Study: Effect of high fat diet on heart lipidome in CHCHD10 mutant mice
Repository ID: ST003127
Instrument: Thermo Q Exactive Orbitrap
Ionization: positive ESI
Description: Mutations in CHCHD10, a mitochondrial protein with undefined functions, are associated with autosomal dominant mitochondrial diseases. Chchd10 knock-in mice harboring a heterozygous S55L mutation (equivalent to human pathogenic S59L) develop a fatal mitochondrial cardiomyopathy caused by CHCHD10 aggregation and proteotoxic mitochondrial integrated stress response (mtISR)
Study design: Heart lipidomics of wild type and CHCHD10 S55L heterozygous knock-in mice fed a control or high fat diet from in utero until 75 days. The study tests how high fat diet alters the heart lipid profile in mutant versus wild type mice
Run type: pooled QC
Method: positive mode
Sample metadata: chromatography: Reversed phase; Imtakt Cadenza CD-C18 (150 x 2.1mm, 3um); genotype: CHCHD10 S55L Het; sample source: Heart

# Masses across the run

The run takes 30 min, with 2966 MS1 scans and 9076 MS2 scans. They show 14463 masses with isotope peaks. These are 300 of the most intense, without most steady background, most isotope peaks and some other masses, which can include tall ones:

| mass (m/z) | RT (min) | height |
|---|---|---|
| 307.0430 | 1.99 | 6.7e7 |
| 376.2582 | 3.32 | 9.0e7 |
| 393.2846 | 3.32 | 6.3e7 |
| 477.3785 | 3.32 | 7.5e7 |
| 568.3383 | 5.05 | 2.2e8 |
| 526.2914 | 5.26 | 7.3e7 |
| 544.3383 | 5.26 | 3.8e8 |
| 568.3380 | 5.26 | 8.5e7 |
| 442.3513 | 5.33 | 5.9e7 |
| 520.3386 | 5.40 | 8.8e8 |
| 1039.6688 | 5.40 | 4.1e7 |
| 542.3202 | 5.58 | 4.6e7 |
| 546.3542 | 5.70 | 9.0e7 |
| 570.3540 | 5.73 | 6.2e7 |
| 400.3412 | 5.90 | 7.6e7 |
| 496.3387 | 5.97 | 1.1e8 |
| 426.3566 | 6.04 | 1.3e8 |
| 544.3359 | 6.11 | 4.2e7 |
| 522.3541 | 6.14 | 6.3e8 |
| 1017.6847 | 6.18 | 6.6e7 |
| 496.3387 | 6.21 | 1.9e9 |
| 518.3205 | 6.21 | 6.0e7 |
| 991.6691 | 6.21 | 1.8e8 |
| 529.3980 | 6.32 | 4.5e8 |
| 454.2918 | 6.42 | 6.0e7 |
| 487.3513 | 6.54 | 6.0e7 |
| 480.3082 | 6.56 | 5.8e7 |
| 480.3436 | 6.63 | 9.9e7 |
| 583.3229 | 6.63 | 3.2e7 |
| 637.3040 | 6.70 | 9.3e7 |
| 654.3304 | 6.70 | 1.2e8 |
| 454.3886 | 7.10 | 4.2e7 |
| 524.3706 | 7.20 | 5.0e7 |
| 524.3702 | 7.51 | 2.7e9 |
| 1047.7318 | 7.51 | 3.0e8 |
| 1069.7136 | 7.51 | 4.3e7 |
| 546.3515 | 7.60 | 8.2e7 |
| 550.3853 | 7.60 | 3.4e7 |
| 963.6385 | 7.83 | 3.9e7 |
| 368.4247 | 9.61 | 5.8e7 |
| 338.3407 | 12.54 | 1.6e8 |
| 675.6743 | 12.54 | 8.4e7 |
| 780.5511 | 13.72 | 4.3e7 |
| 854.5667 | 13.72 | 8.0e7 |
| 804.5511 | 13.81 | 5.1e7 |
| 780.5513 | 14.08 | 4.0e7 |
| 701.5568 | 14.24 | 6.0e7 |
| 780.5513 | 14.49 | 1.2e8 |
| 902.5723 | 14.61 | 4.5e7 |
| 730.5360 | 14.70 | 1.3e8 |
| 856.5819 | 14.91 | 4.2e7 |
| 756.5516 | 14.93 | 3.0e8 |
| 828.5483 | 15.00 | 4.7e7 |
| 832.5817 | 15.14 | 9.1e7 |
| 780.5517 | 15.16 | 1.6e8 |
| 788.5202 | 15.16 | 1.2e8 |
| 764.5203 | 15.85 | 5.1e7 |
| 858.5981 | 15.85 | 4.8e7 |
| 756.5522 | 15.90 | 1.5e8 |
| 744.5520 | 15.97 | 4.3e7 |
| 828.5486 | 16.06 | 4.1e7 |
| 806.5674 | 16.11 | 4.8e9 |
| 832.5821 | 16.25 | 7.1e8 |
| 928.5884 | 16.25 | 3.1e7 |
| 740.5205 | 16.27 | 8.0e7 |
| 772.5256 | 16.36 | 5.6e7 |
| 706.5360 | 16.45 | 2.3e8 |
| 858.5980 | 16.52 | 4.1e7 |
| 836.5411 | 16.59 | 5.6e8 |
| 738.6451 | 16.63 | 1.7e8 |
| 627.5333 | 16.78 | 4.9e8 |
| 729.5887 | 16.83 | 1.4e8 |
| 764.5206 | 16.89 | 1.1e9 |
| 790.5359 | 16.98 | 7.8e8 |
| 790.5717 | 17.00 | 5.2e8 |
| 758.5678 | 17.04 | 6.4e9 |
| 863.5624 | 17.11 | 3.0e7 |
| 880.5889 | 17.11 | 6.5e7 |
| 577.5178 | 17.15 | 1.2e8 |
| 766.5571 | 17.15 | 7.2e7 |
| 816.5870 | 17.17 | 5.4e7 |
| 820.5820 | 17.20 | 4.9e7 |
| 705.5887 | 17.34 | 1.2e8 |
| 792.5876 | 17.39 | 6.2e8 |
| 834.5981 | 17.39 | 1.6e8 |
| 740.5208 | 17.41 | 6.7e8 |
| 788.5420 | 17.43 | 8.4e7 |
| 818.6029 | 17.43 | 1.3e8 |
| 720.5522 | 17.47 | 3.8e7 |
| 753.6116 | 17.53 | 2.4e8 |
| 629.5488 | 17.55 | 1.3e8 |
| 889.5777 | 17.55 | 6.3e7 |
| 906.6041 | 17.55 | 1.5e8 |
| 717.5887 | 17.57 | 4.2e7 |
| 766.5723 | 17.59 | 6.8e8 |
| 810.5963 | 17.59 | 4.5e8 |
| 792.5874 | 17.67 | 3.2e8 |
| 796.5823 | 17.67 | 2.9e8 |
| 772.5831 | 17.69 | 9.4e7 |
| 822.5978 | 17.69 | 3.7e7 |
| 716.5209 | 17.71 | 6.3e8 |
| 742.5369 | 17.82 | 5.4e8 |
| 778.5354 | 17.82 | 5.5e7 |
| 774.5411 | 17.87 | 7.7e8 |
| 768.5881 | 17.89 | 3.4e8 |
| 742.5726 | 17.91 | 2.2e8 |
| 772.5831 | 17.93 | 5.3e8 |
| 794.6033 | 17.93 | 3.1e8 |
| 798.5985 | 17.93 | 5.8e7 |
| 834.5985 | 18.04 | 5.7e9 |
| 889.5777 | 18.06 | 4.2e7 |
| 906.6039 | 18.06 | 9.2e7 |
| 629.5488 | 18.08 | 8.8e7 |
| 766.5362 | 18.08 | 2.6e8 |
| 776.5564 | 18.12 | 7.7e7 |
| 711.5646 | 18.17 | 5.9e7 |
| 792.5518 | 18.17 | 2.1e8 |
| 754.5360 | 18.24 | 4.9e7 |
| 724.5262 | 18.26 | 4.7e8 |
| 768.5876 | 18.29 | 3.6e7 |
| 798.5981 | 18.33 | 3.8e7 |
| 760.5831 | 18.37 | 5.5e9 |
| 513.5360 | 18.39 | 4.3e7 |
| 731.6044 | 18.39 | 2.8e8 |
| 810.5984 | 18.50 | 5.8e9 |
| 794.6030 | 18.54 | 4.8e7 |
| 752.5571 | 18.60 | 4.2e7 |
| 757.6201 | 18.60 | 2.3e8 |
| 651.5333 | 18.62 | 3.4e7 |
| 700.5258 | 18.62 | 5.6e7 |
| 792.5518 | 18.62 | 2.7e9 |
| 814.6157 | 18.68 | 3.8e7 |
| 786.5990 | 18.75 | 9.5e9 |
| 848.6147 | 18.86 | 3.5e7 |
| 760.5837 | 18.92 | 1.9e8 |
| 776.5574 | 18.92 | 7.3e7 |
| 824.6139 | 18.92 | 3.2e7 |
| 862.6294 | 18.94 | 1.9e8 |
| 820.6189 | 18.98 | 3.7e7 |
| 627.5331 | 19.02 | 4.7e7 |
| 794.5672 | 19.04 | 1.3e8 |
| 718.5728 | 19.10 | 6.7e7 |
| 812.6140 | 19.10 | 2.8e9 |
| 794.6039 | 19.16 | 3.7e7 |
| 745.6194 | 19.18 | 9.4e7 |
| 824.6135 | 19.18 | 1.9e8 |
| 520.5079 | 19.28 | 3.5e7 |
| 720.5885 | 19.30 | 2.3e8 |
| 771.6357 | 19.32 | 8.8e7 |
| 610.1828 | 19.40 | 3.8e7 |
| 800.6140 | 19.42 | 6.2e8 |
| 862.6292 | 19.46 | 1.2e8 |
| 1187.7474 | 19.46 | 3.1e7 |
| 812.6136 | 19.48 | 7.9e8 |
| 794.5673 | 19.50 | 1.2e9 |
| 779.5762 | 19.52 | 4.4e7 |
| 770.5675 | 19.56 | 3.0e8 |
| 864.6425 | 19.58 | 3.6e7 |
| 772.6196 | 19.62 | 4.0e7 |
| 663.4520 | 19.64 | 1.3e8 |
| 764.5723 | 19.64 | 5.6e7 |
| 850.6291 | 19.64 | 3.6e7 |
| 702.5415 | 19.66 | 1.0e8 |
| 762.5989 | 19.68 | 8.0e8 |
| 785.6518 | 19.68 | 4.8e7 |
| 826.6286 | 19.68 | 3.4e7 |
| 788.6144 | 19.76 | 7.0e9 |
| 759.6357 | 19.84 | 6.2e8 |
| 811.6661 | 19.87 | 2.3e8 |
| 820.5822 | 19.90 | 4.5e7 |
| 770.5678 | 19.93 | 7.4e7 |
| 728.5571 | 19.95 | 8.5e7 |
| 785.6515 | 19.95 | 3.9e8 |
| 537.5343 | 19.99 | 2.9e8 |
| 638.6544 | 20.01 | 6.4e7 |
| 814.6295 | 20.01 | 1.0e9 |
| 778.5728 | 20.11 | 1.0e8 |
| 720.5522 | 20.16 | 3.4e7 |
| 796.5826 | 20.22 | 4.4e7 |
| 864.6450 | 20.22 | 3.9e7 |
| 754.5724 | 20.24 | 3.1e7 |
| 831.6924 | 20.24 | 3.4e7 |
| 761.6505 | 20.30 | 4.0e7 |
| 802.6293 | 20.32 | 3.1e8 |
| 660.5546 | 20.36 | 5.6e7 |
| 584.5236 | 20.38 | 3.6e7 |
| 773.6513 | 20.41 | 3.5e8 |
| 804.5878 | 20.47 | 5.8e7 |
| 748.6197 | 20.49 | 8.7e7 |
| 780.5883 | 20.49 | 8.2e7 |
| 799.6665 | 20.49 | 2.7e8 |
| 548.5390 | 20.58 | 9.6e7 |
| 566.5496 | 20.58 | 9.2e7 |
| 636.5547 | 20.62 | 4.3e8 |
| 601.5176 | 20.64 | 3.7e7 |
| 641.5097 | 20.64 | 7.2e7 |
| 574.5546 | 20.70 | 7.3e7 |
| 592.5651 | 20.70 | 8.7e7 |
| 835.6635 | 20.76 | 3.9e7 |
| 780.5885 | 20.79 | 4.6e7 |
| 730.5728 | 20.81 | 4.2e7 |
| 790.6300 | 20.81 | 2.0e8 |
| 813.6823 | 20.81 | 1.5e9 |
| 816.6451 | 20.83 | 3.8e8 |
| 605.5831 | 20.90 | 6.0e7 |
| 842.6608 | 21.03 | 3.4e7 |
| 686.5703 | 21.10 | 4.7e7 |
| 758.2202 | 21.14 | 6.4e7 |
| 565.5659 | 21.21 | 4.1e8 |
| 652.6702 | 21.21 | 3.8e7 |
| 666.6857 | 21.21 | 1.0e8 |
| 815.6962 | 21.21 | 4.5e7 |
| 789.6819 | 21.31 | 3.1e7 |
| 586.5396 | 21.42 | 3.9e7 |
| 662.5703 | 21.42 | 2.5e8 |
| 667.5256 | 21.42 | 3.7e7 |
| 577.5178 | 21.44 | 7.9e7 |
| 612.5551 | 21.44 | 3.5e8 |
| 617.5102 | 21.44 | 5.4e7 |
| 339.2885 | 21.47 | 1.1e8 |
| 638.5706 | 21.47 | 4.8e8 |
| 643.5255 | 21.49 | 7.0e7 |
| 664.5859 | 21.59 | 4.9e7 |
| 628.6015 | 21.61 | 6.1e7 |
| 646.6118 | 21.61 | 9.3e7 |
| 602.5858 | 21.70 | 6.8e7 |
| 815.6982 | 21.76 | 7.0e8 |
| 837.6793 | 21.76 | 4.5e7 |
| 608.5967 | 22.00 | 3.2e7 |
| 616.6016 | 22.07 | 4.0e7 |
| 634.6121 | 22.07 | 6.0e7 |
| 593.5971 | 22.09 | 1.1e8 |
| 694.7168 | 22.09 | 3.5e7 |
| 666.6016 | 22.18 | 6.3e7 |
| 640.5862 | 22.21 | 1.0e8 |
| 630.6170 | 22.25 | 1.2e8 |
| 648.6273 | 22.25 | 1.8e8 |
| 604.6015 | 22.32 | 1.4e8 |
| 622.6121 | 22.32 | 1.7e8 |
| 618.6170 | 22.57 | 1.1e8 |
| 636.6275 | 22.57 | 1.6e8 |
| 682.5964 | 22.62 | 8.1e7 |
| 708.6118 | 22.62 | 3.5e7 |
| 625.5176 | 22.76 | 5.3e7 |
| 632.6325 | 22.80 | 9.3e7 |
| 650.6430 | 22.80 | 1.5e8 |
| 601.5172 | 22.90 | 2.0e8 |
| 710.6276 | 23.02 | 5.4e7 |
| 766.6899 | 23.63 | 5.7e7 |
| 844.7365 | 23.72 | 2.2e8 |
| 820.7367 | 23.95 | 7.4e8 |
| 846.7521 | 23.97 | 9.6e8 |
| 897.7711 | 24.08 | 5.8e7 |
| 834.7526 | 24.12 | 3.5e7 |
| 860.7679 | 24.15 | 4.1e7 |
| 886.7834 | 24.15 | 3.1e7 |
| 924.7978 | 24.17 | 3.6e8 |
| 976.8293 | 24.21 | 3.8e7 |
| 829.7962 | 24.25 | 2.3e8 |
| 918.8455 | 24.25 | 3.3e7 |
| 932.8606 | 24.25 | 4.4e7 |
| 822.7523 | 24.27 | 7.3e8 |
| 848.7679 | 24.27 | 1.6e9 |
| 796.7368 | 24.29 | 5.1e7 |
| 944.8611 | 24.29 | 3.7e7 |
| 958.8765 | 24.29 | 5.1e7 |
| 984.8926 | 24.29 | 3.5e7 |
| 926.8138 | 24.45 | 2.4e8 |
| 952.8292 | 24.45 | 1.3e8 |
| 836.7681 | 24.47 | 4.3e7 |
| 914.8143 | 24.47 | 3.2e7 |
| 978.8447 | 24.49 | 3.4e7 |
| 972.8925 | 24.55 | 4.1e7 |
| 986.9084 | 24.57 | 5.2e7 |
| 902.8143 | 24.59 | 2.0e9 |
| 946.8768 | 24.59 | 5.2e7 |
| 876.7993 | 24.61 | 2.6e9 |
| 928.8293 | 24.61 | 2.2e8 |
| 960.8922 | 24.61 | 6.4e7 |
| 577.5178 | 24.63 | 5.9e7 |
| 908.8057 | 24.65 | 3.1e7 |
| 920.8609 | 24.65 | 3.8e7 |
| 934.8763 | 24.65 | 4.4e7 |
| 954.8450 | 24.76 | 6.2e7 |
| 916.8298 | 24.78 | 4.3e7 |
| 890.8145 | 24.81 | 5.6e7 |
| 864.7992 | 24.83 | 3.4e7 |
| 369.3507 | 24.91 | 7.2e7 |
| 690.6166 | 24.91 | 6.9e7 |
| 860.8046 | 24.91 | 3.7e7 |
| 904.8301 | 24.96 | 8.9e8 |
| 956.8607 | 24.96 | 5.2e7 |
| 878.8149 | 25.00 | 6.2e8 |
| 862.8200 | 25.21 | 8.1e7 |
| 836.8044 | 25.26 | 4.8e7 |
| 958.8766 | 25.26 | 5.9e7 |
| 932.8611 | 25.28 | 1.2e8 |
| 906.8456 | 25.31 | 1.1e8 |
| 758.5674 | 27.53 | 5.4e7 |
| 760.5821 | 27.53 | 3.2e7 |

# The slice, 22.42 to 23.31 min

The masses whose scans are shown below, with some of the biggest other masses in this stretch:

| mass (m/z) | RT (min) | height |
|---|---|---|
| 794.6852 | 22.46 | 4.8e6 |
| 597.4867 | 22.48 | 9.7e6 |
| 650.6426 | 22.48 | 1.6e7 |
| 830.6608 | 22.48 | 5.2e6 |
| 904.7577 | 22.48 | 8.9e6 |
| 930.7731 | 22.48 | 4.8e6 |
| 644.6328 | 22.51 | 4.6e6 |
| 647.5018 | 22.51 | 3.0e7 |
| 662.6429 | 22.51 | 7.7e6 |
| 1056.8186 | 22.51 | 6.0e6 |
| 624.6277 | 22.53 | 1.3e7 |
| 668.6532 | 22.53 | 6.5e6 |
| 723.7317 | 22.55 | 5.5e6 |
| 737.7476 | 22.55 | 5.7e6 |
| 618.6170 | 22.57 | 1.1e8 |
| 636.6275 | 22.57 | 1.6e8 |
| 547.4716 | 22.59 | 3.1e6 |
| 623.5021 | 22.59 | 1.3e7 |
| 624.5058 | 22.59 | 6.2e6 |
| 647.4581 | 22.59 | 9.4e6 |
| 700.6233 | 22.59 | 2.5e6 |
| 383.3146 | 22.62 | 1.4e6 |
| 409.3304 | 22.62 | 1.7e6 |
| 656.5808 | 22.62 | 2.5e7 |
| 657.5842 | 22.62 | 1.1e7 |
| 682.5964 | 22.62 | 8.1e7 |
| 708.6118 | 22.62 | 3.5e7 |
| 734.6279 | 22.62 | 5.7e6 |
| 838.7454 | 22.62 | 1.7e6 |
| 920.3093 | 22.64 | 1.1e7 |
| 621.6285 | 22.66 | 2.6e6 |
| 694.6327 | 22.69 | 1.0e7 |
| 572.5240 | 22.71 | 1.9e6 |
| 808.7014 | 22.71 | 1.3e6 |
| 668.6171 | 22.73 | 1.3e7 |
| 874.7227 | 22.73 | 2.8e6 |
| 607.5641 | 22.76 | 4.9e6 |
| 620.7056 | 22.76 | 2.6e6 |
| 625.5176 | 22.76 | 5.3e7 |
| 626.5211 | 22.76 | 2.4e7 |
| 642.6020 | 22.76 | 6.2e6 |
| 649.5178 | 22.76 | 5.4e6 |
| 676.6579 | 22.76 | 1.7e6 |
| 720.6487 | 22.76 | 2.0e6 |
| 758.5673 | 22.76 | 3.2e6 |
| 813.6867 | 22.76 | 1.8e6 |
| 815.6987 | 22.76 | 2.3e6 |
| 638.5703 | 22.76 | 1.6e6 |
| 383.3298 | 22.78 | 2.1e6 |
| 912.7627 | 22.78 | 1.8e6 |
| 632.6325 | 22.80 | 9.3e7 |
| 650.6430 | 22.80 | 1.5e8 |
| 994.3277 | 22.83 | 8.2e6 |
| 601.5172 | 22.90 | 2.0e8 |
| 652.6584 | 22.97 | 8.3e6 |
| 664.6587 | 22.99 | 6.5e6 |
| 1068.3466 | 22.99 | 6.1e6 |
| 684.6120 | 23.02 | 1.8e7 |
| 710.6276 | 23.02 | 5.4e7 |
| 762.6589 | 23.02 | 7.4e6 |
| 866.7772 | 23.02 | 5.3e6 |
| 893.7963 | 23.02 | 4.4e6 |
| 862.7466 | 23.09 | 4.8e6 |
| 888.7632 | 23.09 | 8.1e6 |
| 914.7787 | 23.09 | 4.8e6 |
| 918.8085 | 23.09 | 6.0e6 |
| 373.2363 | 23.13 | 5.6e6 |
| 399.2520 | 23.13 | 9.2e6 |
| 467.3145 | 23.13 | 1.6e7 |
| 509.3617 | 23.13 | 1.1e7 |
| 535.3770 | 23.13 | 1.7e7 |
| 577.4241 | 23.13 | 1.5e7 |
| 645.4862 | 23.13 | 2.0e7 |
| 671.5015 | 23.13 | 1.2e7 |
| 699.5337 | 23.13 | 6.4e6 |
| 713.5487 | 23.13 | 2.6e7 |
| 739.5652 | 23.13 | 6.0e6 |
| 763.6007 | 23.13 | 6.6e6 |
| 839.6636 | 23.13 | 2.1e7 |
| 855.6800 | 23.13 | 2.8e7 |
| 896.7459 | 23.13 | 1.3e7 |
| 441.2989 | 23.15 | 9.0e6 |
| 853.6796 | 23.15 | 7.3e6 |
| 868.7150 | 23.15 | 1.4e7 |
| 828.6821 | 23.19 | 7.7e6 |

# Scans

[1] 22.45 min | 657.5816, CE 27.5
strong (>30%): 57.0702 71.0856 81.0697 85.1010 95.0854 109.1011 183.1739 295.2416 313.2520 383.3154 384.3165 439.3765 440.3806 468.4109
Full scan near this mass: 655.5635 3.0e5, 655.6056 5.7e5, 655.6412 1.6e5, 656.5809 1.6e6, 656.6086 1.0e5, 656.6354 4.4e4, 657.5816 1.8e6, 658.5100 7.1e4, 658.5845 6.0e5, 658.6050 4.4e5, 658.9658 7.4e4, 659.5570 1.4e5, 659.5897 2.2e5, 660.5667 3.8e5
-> Best ion formula, uncertain: C39H78NO6+. What was isolated is the M+1 isotope of that ion.

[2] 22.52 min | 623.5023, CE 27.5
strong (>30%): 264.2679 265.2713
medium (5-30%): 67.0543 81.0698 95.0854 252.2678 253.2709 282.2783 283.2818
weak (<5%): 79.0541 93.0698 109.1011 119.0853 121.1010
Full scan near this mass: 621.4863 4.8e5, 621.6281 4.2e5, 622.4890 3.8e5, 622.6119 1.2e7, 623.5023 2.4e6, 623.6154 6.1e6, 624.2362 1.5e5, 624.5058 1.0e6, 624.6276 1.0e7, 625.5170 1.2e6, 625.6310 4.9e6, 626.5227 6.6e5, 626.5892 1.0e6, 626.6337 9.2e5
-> Small ions: 95.0854 C7H11+, 81.0698 C6H9+, 67.0543 C5H7+. The spectrum may be mixed.

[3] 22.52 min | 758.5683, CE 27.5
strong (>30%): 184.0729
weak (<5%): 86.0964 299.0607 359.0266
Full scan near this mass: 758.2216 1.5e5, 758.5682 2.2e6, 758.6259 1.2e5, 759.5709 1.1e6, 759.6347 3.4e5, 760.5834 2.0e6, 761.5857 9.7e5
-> Level 3: PC 34:2 | C42H80NO8P | [M+H]+.

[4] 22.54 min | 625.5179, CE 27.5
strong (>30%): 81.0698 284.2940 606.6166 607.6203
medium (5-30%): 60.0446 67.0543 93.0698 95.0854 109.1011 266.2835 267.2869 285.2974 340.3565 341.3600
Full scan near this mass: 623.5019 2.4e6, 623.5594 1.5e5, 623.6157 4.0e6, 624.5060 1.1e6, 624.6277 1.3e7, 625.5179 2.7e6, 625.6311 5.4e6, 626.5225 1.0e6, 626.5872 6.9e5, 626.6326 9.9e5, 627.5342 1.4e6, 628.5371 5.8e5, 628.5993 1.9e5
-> Composition C41H69O4+; not identified further. This scan alone may not settle the call. Much of the strong signal is not assigned to this ion. The spectrum may be mixed.

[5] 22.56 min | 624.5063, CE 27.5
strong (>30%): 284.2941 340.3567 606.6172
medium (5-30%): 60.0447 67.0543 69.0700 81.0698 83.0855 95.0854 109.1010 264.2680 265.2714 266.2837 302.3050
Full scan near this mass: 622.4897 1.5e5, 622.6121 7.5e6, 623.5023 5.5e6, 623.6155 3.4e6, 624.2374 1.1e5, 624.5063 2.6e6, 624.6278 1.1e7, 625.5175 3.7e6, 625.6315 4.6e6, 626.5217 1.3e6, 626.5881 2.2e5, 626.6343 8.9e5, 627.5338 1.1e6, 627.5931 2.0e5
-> Small ions: 109.1010 C8H13+, 95.0854 C7H11+, 83.0855 C6H11+, 81.0698 C6H9+, 69.0700 C5H9+, 67.0543 C5H7+, 60.0447 C2H6NO+. The spectrum may be mixed.

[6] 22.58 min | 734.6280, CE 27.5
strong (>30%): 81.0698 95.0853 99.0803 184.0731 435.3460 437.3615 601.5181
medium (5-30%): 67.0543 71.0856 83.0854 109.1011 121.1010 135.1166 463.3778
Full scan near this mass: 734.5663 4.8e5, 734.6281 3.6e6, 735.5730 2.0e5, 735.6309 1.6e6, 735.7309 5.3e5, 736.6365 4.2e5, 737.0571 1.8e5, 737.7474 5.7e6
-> triacylglycerol; TG 42:3; C45H80O6; [M+NH4]+. Only the total of carbons and double bonds is known.
Peak assignments:
67.0543 = C5H7+
71.0856 = C5H11+
81.0698 = C6H9+
83.0854 = C6H11+
95.0853 = C7H11+
99.0803 = C6H11O+
109.1011 = C8H13+
121.1010 = C9H13+
135.1166 = C10H15+
435.3460 = C27H47O4+
437.3615 = C27H49O4+
463.3778 = C29H51O4+
601.5181 = C39H69O4+

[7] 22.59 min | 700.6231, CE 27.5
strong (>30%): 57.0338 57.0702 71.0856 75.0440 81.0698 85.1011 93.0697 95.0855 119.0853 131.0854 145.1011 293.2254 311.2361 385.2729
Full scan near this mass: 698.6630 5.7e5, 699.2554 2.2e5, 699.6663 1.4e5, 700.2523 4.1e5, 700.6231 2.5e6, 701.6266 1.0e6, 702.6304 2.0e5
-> Best ion formula, uncertain: C45H82NO4+. Another ion of the same compound would help confirm this.
Peak assignments:
57.0338 = C3H5O+
57.0702 = C4H9+
71.0856 = C5H11+
75.0440 = C3H7O2+
81.0698 = C6H9+
85.1011 = C6H13+
93.0697 = C7H9+
95.0855 = C7H11+
119.0853 = C9H11+
131.0854 = C10H11+
145.1011 = C11H13+
293.2254 = C22H29+
311.2361 = C22H31O+
385.2729 = C25H37O3+

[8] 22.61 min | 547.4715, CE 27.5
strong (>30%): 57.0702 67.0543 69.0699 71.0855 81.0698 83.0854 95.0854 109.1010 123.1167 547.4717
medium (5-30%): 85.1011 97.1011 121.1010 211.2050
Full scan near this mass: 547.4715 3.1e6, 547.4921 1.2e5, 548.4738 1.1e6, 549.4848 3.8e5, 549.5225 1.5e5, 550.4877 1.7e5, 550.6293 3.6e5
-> Composition C35H63O4+; not identified further. Likely class: Glycerolipids.
Peak assignments:
57.0702 = C4H9+
67.0543 = C5H7+
69.0699 = C5H9+
71.0855 = C5H11+
81.0698 = C6H9+
83.0854 = C6H11+
85.1011 = C6H13+
95.0854 = C7H11+
97.1011 = C7H13+
109.1010 = C8H13+
121.1010 = C9H13+
123.1167 = C9H15+
211.2050 = C14H27O+
547.4717 = C35H63O4+ precursor

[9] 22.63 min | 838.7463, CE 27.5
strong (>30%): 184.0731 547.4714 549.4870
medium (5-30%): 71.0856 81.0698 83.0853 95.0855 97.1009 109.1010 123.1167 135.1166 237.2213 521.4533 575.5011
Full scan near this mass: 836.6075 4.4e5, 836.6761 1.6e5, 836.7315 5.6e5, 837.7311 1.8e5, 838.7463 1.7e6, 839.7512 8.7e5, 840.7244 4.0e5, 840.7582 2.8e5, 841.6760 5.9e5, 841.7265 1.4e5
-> Small ions: 135.1166 C10H15+, 123.1167 C9H15+, 109.1010 C8H13+, 97.1009 C7H13+, 95.0855 C7H11+, 83.0853 C6H11+, 81.0698 C6H9+, 71.0856 C5H11+.

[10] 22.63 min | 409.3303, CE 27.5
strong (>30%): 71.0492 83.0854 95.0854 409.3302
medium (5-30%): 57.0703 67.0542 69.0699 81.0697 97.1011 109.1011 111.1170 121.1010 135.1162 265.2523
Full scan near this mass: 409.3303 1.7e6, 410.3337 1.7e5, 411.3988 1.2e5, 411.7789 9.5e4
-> Composition C25H45O4+; not identified further. Possibly formed in the source.
Peak assignments:
57.0703 = C4H9+
67.0542 = C5H7+
69.0699 = C5H9+
71.0492 = C4H7O+
81.0697 = C6H9+
83.0854 = C6H11+
95.0854 = C7H11+
97.1011 = C7H13+
109.1011 = C8H13+
111.1170 = C8H15+
121.1010 = C9H13+
135.1162 = C10H15+
265.2523 = C18H33O+
409.3302 = C25H45O4+ precursor

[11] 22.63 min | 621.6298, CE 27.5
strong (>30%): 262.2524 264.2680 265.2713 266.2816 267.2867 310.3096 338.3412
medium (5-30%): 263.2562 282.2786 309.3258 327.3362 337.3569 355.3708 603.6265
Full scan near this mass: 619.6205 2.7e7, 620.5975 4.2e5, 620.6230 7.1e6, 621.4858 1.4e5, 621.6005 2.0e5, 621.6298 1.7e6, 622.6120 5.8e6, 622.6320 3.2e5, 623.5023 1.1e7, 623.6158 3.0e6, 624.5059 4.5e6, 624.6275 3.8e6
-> C40H81N2O2+; most likely C40H80N2O2 as [M+H]+. No structure assigned. This scan alone may not settle the call.
Chance of each structure for C40H80N2O2 [M+H]+:
CCCCCCCCCCCCCCCCCCCC(=O)NCCNC(=O)CCCCCCCCCCCCCCCCC (in silico), p=19%
none of these, p=81%
Peak assignments:
262.2524 = C18H32N+
264.2680 = C18H34N+
282.2786 = C18H36NO+
309.3258 = C20H41N2+
310.3096 = C20H40NO+
327.3362 = C20H43N2O+
337.3569 = C22H45N2+
338.3412 = C22H44NO+

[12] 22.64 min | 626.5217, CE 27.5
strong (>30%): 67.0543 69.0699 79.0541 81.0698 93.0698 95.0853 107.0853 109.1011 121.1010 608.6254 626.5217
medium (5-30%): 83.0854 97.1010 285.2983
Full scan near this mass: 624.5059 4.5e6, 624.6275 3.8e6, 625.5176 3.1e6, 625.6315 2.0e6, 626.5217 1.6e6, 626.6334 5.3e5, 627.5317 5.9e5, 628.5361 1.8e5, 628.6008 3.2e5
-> Best ion formula, uncertain: C41H69O4+.

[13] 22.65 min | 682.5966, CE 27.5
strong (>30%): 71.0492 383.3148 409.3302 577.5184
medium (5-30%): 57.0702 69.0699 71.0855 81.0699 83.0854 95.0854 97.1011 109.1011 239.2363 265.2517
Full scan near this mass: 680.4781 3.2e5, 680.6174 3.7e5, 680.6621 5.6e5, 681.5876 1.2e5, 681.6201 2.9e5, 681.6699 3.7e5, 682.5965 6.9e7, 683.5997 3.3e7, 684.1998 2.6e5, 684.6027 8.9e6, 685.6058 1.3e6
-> triacylglycerol; TG 38:1; C41H76O6; [M+NH4]+. Only the total of carbons and double bonds is known.
Peak assignments:
57.0702 = C4H9+
69.0699 = C5H9+
71.0492 = C4H7O+
71.0855 = C5H11+
81.0699 = C6H9+
83.0854 = C6H11+
95.0854 = C7H11+
97.1011 = C7H13+
109.1011 = C8H13+
239.2363 = C16H31O+
265.2517 = C18H33O+
383.3148 = C23H43O4+
409.3302 = C25H45O4+
577.5184 = C37H69O4+

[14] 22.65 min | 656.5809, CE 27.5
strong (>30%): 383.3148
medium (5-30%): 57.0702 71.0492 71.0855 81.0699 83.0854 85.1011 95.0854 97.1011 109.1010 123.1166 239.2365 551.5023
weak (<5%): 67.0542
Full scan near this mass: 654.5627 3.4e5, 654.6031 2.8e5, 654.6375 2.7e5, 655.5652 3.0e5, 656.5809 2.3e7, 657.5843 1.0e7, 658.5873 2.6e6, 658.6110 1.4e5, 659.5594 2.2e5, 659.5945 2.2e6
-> C39H78NO6+; most likely C39H74O6 as [M+NH4]+. No structure assigned. Likely class: Glycerolipids.
Peak assignments:
57.0702 = C4H9+
71.0492 = C4H7O+
71.0855 = C5H11+
81.0699 = C6H9+
83.0854 = C6H11+
85.1011 = C6H13+
95.0854 = C7H11+
97.1011 = C7H13+
109.1010 = C8H13+
123.1166 = C9H15+
239.2365 = C16H31O+
383.3148 = C23H43O4+
551.5023 = C35H67O4+

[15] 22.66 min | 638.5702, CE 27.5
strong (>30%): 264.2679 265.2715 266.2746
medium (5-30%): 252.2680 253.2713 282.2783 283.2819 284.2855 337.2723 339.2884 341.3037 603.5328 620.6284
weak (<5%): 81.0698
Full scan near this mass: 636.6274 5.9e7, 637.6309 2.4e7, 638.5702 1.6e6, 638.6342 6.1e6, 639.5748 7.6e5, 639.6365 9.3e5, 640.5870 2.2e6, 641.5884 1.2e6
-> Best ion formula, uncertain: C39H76NO5+. Much of the strong signal is not assigned to this ion. The spectrum may be mixed.

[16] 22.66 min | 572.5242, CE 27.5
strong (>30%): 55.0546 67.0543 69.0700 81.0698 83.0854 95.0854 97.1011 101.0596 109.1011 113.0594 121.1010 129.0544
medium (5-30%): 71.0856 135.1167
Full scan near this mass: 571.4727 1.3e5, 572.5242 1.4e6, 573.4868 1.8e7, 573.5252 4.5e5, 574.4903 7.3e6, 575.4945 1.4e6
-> Best ion formula, uncertain: C34H70NO5+.
Peak assignments:
55.0546 = C4H7+
67.0543 = C5H7+
69.0700 = C5H9+
71.0856 = C5H11+
81.0698 = C6H9+
83.0854 = C6H11+
95.0854 = C7H11+
97.1011 = C7H13+
101.0596 = C5H9O2+
109.1011 = C8H13+
113.0594 = C6H9O2+
121.1010 = C9H13+
129.0544 = C6H9O3+
135.1167 = C10H15+

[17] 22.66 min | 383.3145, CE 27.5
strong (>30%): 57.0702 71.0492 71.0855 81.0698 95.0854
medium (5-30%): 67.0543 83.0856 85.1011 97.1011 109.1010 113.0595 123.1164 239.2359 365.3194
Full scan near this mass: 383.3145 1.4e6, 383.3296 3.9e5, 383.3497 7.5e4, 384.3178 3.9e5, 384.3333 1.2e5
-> Appears at about the same time as scan 13, whose fragments include this mass, so it may be a piece broken off in the ion source. Going by this scan only: Composition C23H43O4+; not identified further. Likely class: Glycerolipids.
Peak assignments:
57.0702 = C4H9+
67.0543 = C5H7+
71.0492 = C4H7O+
71.0855 = C5H11+
81.0698 = C6H9+
83.0856 = C6H11+
85.1011 = C6H13+
95.0854 = C7H11+
97.1011 = C7H13+
109.1010 = C8H13+
113.0595 = C6H9O2+
123.1164 = C9H15+
239.2359 = C16H31O+

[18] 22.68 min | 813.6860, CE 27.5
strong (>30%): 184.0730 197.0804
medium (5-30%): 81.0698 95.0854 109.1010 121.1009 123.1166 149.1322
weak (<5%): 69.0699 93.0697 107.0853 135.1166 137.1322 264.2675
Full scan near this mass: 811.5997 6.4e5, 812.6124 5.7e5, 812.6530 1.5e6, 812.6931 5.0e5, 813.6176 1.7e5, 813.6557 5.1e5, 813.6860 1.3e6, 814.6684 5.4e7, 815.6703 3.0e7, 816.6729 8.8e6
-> [M+H]+ of SM 42:2;O2, C47H93N2O6P (rule-based lipid annotation).
Peak assignments:
69.0699 = C5H9+
81.0698 = C6H9+
95.0854 = C7H11+
107.0853 = C8H11+
109.1010 = C8H13+
121.1009 = C9H13+
123.1166 = C9H15+
135.1166 = C10H15+
149.1322 = C11H17+

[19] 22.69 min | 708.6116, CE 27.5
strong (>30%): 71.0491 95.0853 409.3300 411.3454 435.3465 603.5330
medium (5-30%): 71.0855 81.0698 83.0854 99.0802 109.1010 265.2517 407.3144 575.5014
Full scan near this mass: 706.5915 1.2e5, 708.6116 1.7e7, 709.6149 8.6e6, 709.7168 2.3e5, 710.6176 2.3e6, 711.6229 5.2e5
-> [M+NH4]+ of TG 40:2, C43H78O6 (rule-based lipid annotation).
Peak assignments:
71.0491 = C4H7O+
71.0855 = C5H11+
81.0698 = C6H9+
83.0854 = C6H11+
95.0853 = C7H11+
99.0802 = C6H11O+
109.1010 = C8H13+
265.2517 = C18H33O+
407.3144 = C25H43O4+
409.3300 = C25H45O4+
411.3454 = C25H47O4+
435.3465 = C27H47O4+
575.5014 = C37H67O4+
603.5330 = C39H71O4+

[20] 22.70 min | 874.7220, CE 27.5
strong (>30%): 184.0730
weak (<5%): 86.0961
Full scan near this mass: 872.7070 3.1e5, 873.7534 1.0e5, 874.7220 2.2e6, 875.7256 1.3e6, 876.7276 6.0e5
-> Fragments are those of a phosphatidylcholine. Mass fits PC 42:0, C50H100NO8P, as [M+H]+. Sum composition; the individual chains are not resolved.

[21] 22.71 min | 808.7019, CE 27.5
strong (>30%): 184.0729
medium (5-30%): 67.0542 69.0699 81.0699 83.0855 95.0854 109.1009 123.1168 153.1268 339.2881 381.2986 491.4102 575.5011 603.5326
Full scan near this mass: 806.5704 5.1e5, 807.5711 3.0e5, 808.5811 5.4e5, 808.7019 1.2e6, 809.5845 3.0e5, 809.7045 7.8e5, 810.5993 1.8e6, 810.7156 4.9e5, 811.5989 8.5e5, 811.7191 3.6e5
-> Small ions: 153.1268 C10H17O+, 123.1168 C9H15+, 109.1009 C8H13+, 95.0854 C7H11+, 83.0855 C6H11+, 81.0699 C6H9+, 69.0699 C5H9+, 67.0542 C5H7+.

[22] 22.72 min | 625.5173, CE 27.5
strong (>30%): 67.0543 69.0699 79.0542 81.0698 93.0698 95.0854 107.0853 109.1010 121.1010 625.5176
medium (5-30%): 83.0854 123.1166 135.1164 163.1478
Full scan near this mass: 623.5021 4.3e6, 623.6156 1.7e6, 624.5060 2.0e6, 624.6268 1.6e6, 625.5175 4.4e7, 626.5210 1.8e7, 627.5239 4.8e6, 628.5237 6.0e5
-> C41H69O4+; most likely C41H70O5 as [M+H-H2O]+. No structure assigned. Likely class: Glycerolipids.
Peak assignments:
67.0543 = C5H7+
69.0699 = C5H9+
79.0542 = C6H7+
81.0698 = C6H9+
83.0854 = C6H11+
93.0698 = C7H9+
95.0854 = C7H11+
107.0853 = C8H11+
109.1010 = C8H13+
121.1010 = C9H13+
123.1166 = C9H15+
135.1164 = C10H15+
163.1478 = C12H19+
625.5176 = C41H69O4+ precursor

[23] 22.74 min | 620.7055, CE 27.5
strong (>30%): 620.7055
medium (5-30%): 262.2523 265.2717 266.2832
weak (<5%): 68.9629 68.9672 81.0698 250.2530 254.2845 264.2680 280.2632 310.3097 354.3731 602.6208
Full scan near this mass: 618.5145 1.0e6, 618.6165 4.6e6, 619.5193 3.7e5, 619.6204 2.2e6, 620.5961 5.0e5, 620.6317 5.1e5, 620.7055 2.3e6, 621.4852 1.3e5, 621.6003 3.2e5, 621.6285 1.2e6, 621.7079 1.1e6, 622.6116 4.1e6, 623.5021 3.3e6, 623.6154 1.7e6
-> Small ions: 81.0698 C6H9+. Formula candidates: C43H90N+, score 0.28.

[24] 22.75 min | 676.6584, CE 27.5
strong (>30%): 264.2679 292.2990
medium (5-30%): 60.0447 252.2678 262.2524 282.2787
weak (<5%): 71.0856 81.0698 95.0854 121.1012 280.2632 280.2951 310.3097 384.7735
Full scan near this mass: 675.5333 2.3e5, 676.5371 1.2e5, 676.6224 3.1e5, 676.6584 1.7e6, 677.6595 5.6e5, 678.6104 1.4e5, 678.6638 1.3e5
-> Lipid: Cer 44:2;O2 (C44H85NO3, [M+H]+). Sum composition; the individual chains are not resolved.
Peak assignments:
60.0447 = C2H6NO+
71.0856 = C5H11+
95.0854 = C7H11+
252.2678 = C17H34N+
262.2524 = C18H32N+
264.2679 = C18H34N+
282.2787 = C18H36NO+
292.2990 = C20H38N+
310.3097 = C20H40NO+

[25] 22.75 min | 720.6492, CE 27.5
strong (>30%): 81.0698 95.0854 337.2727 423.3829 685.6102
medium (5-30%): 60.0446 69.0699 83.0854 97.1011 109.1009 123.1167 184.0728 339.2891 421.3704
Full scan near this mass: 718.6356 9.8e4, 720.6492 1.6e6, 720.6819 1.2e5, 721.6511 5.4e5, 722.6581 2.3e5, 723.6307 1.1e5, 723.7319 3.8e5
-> Composition C45H86NO5+; not identified further. Likely class: Glycerolipids.
Peak assignments:
69.0699 = C5H9+
81.0698 = C6H9+
83.0854 = C6H11+
95.0854 = C7H11+
97.1011 = C7H13+
109.1009 = C8H13+
123.1167 = C9H15+
337.2727 = C21H37O3+
339.2891 = C21H39O3+
423.3829 = C27H51O3+
685.6102 = C45H81O4+ (H2O + NH3 lost)

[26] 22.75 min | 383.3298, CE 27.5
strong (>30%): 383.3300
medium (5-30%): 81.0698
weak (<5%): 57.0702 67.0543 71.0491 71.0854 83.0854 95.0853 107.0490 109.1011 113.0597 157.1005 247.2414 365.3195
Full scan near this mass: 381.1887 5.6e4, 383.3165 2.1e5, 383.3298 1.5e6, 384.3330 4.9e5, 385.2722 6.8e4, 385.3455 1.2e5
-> C27H43O+; most likely C27H42O as [M+H]+. No structure assigned.
Chance of each structure:
3,5-cholestadien-7-one, CC(C)CCCC(C)C1CCC2C3C(=O)C=C4C=CCCC4(C)C3CCC12C as [M+H]+, p=51%
CC(C)CCCC(C)C1CCC2C3=CC=C4CC(=O)CCC4(C)C3CCC21C as [M+H]+, p=13%
7-Oxocholesterol, CC(C)CCCC(C)C1CCC2C3C(=O)C=C4CC(O)CCC4(C)C3CCC12C as [M+H-H2O]+, p=4%
CC(C)CCCC(C)C1CCC2C3C(C=O)=C4C=CCCC4(C)C3CCC12C as [M+H]+, p=4%
none of these, p=28%
Peak assignments:
57.0702 = C4H9+
67.0543 = C5H7+
71.0491 = C4H7O+
71.0854 = C5H11+
81.0698 = C6H9+
83.0854 = C6H11+
95.0853 = C7H11+
107.0490 = C7H7O+
109.1011 = C8H13+
157.1005 = C12H13+
247.2414 = C18H31+
365.3195 = C27H41+ (H2O lost)
383.3300 = C27H43O+ precursor

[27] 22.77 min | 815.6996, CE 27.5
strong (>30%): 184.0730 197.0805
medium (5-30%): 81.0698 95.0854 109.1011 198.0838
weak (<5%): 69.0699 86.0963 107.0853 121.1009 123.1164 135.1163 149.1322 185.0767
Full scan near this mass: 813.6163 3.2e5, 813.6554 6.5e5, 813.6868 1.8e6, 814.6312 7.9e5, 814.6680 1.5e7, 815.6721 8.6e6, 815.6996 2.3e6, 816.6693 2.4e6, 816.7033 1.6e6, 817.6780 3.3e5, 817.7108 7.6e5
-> Tentatively the lipid SM 42:1;O2 (C47H96N2O6P, [M]+). The spectrum may be mixed.
Peak assignments:
81.0698 = C6H9+
95.0854 = C7H11+
109.1011 = C8H13+

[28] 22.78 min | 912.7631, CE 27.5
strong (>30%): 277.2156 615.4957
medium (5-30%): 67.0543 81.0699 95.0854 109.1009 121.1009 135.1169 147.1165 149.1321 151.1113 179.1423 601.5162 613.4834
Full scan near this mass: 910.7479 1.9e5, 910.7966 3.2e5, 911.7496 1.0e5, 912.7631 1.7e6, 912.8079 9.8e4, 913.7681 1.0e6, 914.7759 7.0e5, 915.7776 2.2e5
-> Best ion formula, uncertain: C57H102NO7+.
Peak assignments:
67.0543 = C5H7+
81.0699 = C6H9+
95.0854 = C7H11+
109.1009 = C8H13+
121.1009 = C9H13+
135.1169 = C10H15+
147.1165 = C11H15+
149.1321 = C11H17+
151.1113 = C10H15O+
179.1423 = C12H19O+
277.2156 = C18H29O2+
601.5162 = C39H69O4+
613.4834 = C39H65O5+
615.4957 = C39H67O5+

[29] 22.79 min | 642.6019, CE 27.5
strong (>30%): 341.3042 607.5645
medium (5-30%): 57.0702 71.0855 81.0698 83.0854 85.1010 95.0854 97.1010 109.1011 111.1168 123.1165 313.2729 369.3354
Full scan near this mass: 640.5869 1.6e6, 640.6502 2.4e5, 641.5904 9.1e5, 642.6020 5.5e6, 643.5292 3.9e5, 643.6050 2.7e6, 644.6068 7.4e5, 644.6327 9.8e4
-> Lipid: DG 18:0_18:0 (C39H76O5, [M+NH4]+).
Peak assignments:
57.0702 = C4H9+
71.0855 = C5H11+
81.0698 = C6H9+
83.0854 = C6H11+
85.1010 = C6H13+
95.0854 = C7H11+
97.1010 = C7H13+
109.1011 = C8H13+
111.1168 = C8H15+
123.1165 = C9H15+
313.2729 = C19H37O3+
341.3042 = C21H41O3+
369.3354 = C23H45O3+
607.5645 = C39H75O4+ (H2O + NH3 lost)

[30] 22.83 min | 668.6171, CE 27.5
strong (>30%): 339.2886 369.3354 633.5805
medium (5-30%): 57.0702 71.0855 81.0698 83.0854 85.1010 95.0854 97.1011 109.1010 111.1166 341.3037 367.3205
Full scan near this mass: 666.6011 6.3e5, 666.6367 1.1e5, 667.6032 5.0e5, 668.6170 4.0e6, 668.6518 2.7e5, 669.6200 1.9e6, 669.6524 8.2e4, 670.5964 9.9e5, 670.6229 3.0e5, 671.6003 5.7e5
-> DG 18:1_20:0, C41H78O5, [M+NH4]+; diacylglycerol by its class-specific fragments. Chain lengths come from the fragments; sn-positions and double-bond positions are open.
Peak assignments:
57.0702 = C4H9+
71.0855 = C5H11+
81.0698 = C6H9+
83.0854 = C6H11+
85.1010 = C6H13+
95.0854 = C7H11+
97.1011 = C7H13+
109.1010 = C8H13+
111.1166 = C8H15+
339.2886 = C21H39O3+
341.3037 = C21H41O3+
367.3205 = C23H43O3+
369.3354 = C23H45O3+
633.5805 = C41H77O4+ (H2O + NH3 lost)

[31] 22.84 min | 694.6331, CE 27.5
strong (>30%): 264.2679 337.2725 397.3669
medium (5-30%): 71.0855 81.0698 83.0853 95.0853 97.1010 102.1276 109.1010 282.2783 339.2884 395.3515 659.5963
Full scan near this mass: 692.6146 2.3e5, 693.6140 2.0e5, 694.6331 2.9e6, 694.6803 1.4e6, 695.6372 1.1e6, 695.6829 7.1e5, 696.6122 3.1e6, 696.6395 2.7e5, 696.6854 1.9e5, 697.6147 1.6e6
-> Composition C43H84NO5+; not identified further. Likely class: Glycerolipids.
Peak assignments:
71.0855 = C5H11+
81.0698 = C6H9+
83.0853 = C6H11+
95.0853 = C7H11+
97.1010 = C7H13+
109.1010 = C8H13+
264.2679 = C18H34N+
282.2783 = C18H36NO+
337.2725 = C21H37O3+
339.2884 = C21H39O3+
395.3515 = C25H47O3+
397.3669 = C25H49O3+
659.5963 = C43H79O4+ (H2O + NH3 lost)

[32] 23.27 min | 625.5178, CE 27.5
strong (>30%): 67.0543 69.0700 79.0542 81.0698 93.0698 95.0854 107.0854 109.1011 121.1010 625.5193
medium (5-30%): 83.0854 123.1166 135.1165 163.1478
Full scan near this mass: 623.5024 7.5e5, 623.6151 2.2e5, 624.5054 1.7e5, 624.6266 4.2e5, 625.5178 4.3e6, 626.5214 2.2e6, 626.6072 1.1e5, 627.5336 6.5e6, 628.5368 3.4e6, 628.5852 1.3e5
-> C41H69O4+; most likely C41H70O5 as [M+H-H2O]+. No structure assigned.
Peak assignments:
67.0543 = C5H7+
69.0700 = C5H9+
79.0542 = C6H7+
81.0698 = C6H9+
83.0854 = C6H11+
93.0698 = C7H9+
95.0854 = C7H11+
107.0854 = C8H11+
109.1011 = C8H13+
121.1010 = C9H13+
123.1166 = C9H15+
135.1165 = C10H15+
163.1478 = C12H19+
625.5193 = C41H69O4+ precursor

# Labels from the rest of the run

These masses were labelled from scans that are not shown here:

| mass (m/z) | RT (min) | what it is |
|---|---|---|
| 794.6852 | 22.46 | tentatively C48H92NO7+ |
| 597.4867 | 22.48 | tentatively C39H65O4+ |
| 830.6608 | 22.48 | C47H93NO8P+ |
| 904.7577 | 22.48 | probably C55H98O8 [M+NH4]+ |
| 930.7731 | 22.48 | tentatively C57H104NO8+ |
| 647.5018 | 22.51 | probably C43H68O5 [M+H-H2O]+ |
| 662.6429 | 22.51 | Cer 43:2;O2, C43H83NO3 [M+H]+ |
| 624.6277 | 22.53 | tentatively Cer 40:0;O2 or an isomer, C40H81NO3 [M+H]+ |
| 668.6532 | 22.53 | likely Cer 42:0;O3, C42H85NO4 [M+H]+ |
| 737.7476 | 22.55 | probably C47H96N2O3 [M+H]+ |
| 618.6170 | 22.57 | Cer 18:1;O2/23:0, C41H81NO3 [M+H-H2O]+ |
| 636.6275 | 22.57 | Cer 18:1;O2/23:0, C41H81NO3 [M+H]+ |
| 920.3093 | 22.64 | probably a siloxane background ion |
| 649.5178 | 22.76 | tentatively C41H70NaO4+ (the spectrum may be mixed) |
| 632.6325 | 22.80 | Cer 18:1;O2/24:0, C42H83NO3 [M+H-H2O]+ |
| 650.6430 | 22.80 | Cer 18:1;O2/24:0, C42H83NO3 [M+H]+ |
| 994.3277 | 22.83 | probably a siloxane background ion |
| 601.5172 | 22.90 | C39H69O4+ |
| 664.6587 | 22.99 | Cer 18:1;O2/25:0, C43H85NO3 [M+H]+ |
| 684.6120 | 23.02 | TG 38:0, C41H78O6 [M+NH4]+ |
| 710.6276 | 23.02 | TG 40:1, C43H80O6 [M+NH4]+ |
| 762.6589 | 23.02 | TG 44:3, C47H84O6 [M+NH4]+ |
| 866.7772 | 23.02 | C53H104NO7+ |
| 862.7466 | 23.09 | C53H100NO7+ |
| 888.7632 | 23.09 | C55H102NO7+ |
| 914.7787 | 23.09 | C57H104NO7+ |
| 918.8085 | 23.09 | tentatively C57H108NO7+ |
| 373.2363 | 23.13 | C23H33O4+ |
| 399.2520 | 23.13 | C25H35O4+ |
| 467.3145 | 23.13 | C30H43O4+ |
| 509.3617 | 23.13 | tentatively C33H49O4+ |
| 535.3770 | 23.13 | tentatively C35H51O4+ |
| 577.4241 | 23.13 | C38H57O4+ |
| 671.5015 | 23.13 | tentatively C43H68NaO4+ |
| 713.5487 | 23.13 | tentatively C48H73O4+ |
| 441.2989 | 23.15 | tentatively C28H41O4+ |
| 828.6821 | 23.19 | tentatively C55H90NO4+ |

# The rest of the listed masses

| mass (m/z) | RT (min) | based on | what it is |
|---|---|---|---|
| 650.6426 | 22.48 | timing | probably [M+H-H2O]+ of the molecule that gives 668.6532 (likely Cer 42:0;O3) |
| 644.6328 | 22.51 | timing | probably [M+H-H2O]+ of the molecule that gives 662.6429 (Cer 43:2;O2) |
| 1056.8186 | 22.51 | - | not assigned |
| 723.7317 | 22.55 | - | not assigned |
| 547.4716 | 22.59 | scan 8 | C35H63O4+ |
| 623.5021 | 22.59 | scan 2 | not assigned |
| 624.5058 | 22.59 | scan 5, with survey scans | probably an isotope peak of 623.5021 |
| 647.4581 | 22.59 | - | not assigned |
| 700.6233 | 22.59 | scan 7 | tentatively C45H82NO4+ |
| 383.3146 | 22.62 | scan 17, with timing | C23H43O4+, probably an in-source fragment of the molecule that gives 682.5964 (TG 38:1) |
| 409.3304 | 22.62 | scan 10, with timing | C25H45O4+, probably an in-source fragment of the molecule that gives 682.5964 (TG 38:1) |
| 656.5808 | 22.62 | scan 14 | probably C39H74O6 [M+NH4]+ |
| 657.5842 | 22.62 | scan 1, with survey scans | probably an isotope peak of 656.5808 |
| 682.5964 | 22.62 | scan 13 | TG 38:1, C41H76O6 [M+NH4]+ |
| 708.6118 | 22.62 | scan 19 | TG 40:2, C43H78O6 [M+NH4]+ |
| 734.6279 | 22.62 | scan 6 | TG 42:3, C45H80O6 [M+NH4]+ |
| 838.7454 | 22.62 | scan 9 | not assigned |
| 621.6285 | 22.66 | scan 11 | probably C40H80N2O2 [M+H]+ |
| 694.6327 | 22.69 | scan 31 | C43H84NO5+ |
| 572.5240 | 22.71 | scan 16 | tentatively C34H70NO5+ |
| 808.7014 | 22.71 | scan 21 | not assigned |
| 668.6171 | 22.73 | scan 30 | DG 18:1_20:0, C41H78O5 [M+NH4]+ |
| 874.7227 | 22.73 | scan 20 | PC 42:0, C50H100NO8P [M+H]+ |
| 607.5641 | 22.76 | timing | probably [M+H-H2O]+ of the molecule that gives 642.6020 (DG 18:0_18:0) |
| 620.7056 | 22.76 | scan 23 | not assigned |
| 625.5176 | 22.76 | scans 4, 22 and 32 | probably C41H70O5 [M+H-H2O]+ |
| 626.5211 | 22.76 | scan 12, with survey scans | probably an isotope peak of 625.5176 |
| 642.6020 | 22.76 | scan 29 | DG 18:0_18:0, C39H76O5 [M+NH4]+ |
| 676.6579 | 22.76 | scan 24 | Cer 44:2;O2, C44H85NO3 [M+H]+ |
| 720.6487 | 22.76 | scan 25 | C45H86NO5+ |
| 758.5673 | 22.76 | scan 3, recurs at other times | PC 34:2, C42H80NO8P [M+H]+ (perhaps background, or a peak's tail) |
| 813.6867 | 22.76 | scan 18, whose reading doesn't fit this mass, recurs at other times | not assigned (perhaps background, or a peak's tail) |
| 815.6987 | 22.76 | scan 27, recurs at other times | tentatively SM 42:1;O2, C47H96N2O6P [M]+ (the spectrum may be mixed) (perhaps background, or a peak's tail) |
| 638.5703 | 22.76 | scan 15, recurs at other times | tentatively C39H76NO5+ (the spectrum may be mixed) (perhaps background, or a peak's tail) |
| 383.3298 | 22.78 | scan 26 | probably C27H42O [M+H]+ |
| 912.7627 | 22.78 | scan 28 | tentatively C57H102NO7+ |
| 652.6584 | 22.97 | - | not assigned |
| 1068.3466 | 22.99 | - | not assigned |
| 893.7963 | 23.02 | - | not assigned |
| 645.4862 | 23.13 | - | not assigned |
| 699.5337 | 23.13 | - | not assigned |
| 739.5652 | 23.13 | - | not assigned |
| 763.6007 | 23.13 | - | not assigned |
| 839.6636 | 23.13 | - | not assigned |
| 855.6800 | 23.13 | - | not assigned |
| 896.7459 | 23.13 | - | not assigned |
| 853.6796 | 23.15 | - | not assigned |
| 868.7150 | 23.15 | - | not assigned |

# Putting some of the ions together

- At 22.51 min, 2 masses probably come from one molecule, Cer 43:2;O2 (C43H83NO3): 662.6429 [M+H]+ and 644.6328 [M+H-H2O]+.
- At 22.53 min, 2 masses probably come from one molecule, likely Cer 42:0;O3 (C42H85NO4): 668.6532 [M+H]+ and 650.6426 [M+H-H2O]+.
- At 22.62 min, 3 masses probably come from one molecule, TG 38:1 (C41H76O6): 682.5964 [M+NH4]+, 383.3146 fragment and 409.3304 fragment.
- At 22.76 min, 2 masses probably come from one molecule, DG 18:0_18:0 (C39H76O5): 642.6020 [M+NH4]+ and 607.5641 [M+H-H2O]+.